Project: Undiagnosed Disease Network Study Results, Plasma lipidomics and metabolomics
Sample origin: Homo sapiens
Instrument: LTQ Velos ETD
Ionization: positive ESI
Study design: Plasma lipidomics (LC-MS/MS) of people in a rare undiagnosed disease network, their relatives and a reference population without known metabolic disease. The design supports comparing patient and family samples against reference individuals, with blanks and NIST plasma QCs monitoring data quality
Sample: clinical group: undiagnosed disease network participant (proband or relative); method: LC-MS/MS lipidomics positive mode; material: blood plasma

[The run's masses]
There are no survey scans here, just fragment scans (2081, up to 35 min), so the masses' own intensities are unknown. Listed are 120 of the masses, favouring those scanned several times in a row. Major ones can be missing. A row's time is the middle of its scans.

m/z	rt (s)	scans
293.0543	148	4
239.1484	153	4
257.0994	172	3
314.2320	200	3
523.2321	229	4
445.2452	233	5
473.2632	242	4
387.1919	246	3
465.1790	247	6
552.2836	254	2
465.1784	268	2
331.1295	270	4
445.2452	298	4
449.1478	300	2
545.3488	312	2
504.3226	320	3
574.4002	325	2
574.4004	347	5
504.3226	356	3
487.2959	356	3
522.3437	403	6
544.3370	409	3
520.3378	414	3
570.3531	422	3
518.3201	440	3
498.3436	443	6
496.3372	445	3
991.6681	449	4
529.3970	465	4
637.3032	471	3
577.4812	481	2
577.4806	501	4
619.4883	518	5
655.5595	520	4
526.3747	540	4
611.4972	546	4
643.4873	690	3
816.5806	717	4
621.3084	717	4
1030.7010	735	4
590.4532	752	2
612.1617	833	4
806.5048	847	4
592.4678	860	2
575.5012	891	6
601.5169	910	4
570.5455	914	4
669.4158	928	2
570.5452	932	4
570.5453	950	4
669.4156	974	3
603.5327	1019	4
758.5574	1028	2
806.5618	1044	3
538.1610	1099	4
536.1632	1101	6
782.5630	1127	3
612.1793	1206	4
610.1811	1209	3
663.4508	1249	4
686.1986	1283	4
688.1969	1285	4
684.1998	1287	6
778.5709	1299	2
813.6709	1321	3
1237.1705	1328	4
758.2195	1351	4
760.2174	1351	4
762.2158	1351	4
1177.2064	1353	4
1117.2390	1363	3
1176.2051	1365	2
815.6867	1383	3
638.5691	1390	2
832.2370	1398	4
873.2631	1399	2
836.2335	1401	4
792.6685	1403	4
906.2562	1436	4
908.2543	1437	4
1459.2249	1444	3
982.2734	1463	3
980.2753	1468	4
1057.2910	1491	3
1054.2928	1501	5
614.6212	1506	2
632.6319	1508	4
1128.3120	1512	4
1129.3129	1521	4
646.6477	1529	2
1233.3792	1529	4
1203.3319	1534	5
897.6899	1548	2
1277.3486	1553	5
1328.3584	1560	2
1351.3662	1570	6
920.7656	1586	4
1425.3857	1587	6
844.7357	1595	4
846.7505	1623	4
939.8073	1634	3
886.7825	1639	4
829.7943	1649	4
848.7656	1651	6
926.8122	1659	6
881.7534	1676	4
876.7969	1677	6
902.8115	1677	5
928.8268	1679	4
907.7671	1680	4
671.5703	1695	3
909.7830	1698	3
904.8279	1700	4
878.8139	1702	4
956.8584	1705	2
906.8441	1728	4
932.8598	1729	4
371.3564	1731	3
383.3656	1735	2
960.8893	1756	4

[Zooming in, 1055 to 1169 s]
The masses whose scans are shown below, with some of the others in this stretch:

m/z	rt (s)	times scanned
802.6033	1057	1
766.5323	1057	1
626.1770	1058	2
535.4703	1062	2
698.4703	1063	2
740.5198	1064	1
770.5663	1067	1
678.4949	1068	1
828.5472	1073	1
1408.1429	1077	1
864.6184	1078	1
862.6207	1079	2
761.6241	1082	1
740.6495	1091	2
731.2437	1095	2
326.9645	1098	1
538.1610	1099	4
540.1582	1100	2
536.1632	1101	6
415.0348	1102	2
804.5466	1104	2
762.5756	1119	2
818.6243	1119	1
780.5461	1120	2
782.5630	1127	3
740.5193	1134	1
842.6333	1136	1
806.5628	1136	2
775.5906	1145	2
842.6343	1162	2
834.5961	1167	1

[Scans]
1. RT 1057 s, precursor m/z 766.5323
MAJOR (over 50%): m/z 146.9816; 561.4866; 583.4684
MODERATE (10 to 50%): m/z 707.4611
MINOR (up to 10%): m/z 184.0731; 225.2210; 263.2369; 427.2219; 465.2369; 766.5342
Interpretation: Ion C41H78NNaO8P+, likely [M+Na]+ of C41H78NO8P; structure open.
Peaks:
  146.9816 C2H5NaO4P+
  465.2369 C23H39NaO6P+
  707.4611 C38H69NaO8P+ (loss of C3H9N)
  766.5342 precursor

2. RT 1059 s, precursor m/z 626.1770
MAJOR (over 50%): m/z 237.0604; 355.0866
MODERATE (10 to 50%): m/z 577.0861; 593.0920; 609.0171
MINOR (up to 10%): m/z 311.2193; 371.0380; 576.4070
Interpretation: Reads as siloxane background ion. This scan alone may not settle the call.

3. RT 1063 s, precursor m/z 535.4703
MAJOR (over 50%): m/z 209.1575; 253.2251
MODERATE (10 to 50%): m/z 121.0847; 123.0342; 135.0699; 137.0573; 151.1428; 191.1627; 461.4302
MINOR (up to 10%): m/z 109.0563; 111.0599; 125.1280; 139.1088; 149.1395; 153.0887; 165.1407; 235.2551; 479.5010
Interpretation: The ion is C34H63O4+. This scan alone may not settle the call. Some main peaks are unassigned, so the spectrum may be mixed.

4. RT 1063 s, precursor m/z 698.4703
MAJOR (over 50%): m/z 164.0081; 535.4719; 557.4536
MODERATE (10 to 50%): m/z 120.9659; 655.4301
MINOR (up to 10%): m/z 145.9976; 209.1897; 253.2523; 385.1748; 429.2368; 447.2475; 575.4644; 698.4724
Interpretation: Ion C36H70NNaO8P+, likely [M+Na]+ of C36H70NO8P; structure open. Class: Glycerophospholipids.
Peaks:
  145.9976 C2H6NNaO3P+
  164.0081 C2H8NNaO4P+
  385.1748 C17H31NaO6P+
  429.2368 C20H39NaO6P+
  535.4719 C34H63O4+
  557.4536 C34H62NaO4+
  575.4644 C34H64NaO5+
  655.4301 C34H65NaO8P+ (loss of C2H5N)
  698.4724 precursor

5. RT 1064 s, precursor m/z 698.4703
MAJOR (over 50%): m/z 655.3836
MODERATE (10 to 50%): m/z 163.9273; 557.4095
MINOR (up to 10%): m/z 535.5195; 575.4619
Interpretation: Tentative composition C36H70NNaO8P+. Some main peaks are unassigned, so the spectrum may be mixed.

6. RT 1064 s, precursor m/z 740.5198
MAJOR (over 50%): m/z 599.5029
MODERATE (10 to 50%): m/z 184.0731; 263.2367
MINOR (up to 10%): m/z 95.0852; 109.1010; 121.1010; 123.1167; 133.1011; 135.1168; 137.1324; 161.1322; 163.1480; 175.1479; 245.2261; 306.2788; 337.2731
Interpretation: The ion is C41H75NO8P+. Class: Glycerophospholipids.
Peaks:
  95.0852 C7H11+
  109.1010 C8H13+
  123.1167 C9H15+
  184.0731 C5H15NO4P+
  263.2367 C18H31O+
  306.2788 C20H36NO+
  337.2731 C21H37O3+
  599.5029 C39H67O4+

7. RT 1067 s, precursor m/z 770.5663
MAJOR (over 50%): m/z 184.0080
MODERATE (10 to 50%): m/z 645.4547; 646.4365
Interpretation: Tentative composition C43H81NO8P+.

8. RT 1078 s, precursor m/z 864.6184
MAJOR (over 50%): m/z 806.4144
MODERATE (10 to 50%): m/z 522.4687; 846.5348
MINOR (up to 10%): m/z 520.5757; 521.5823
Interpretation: Tentative composition C46H88NO13+. What was isolated is the M+2 isotope of that ion.

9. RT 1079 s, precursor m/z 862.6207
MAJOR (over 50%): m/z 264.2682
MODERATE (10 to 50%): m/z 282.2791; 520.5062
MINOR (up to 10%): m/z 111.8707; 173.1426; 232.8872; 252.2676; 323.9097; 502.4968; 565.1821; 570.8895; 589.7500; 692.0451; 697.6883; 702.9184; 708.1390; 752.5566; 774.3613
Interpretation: No formula scored well. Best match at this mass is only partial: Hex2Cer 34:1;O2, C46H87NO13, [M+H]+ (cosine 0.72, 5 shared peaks).

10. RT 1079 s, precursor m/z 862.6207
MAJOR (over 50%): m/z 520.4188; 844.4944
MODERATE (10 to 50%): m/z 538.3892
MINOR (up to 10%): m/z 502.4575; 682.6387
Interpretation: The ion is C46H88NO13+. This scan alone may not settle the call. Some main peaks are unassigned, so the spectrum may be mixed.

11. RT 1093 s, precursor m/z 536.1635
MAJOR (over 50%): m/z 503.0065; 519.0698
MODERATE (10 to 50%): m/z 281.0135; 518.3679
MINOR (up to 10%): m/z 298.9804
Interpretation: Reads as siloxane background ion. This scan alone may not settle the call.

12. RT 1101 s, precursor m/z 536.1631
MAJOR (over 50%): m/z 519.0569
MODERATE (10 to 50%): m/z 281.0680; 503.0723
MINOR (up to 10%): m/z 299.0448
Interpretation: Reads as siloxane background ion. This scan alone may not settle the call.

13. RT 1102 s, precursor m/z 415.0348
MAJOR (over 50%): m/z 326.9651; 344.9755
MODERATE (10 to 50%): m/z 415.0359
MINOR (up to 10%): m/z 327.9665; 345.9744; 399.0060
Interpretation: Reads as inorganic or metal-containing ion.

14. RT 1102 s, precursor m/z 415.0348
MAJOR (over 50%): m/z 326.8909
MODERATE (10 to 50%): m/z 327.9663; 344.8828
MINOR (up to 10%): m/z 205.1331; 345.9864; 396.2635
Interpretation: Reads as inorganic or metal-containing ion.

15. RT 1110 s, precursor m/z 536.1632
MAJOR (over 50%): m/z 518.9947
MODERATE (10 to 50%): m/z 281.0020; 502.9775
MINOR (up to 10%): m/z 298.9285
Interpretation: Reads as siloxane background ion. This scan alone may not settle the call.

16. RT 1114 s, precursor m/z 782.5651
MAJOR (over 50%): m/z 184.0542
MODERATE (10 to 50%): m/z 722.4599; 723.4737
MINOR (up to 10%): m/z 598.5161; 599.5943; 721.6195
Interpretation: Tentative composition C44H81NO8P+. This scan alone may not settle the call. Some main peaks are unassigned, so the spectrum may be mixed.

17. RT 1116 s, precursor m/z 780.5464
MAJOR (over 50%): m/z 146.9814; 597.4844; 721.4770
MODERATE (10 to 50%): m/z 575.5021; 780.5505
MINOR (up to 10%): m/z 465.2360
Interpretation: Ion C42H80NNaO8P+, likely [M+Na]+ of C42H80NO8P; structure open.
Peaks:
  146.9814 C2H5NaO4P+
  721.4770 C39H71NaO8P+ (loss of C3H9N)
  780.5505 precursor

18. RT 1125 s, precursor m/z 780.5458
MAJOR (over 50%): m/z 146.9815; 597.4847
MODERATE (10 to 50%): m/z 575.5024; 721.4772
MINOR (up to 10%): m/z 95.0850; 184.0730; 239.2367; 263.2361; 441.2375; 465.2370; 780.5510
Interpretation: Ion C42H80NNaO8P+, likely [M+Na]+ of C42H80NO8P; structure open. Class: Glycerophospholipids.
Peaks:
  146.9815 C2H5NaO4P+
  465.2370 C23H39NaO6P+
  721.4772 C39H71NaO8P+ (loss of C3H9N)
  780.5510 precursor

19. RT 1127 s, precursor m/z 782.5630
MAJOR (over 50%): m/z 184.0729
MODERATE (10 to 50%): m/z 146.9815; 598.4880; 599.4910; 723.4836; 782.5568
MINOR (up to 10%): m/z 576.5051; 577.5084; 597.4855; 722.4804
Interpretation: Tentative composition C42H82NNaO8P+.
Peaks:
  146.9815 C2H5NaO4P+
  782.5568 precursor

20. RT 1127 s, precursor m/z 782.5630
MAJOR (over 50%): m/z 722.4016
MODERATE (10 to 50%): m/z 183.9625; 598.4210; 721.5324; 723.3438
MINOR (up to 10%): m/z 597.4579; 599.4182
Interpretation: Tentative composition C44H81NO8P+. This scan alone may not settle the call. Some main peaks are unassigned, so the spectrum may be mixed.

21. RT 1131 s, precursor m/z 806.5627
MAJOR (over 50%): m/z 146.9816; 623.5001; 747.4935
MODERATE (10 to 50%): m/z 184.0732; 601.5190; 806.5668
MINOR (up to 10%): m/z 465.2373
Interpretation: Likely the lipid PC 36:3 (C44H82NO8P, [M+Na]+).
Peaks:
  146.9816 C2H5NaO4P+
  601.5190 C39H69O4+
  747.4935 C41H73NaO8P+ (loss of C3H9N)
  806.5668 precursor

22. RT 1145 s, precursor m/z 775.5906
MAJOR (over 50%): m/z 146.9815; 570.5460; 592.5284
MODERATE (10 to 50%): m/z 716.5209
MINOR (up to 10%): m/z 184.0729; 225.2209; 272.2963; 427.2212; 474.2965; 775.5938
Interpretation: Tentative composition C42H84N2O8P+. Another ion of the same compound would help confirm this.
Peaks:
  184.0729 C5H15NO4P+
  474.2965 C24H45NO6P+
  570.5460 C35H72NO4+
  592.5284 C37H70NO4+
  716.5209 C39H75NO8P+ (loss of C3H9N)
  775.5938 precursor

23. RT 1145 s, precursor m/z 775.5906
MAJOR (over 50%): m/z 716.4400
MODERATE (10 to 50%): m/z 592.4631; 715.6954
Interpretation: Tentative composition C42H84N2O8P+. Another ion of the same compound would help confirm this. Some main peaks are unassigned, so the spectrum may be mixed.

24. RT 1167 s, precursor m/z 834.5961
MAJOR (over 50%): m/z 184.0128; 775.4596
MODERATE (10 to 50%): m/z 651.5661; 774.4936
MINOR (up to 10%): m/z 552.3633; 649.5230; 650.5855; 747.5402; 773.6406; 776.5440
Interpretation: Tentative composition C48H85NO8P+. This scan alone may not settle the call.

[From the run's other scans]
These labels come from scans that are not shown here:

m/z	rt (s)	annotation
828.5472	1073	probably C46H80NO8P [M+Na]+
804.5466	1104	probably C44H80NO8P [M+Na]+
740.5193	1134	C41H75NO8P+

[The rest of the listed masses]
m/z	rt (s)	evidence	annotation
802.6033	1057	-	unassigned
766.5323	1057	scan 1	probably C41H78NO8P [M+Na]+
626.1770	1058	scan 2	probably a siloxane background ion
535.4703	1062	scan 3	probably C34H63O4+ (the spectrum may be mixed)
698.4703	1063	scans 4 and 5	probably C36H70NO8P [M+Na]+
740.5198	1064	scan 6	C41H75NO8P+
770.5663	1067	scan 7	tentatively C43H81NO8P+
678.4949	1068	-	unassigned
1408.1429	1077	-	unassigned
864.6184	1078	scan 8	perhaps an isotope peak of C46H88NO13+
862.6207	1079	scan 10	probably C46H88NO13+ (the spectrum may be mixed)
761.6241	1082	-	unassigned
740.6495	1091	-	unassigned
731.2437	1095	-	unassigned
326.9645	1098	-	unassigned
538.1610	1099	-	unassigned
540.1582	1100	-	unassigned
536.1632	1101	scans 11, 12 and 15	probably a siloxane background ion
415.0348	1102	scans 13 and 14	probably an inorganic or metal-containing ion
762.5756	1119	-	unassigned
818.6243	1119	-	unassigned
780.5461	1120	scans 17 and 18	probably C42H80NO8P [M+Na]+
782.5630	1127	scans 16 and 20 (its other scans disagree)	tentatively C44H81NO8P+ (the spectrum may be mixed)
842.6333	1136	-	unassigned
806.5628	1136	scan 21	likely PC 36:3, C44H82NO8P [M+Na]+
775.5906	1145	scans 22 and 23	tentatively C42H84N2O8P+
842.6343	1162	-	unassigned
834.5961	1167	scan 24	tentatively C48H85NO8P+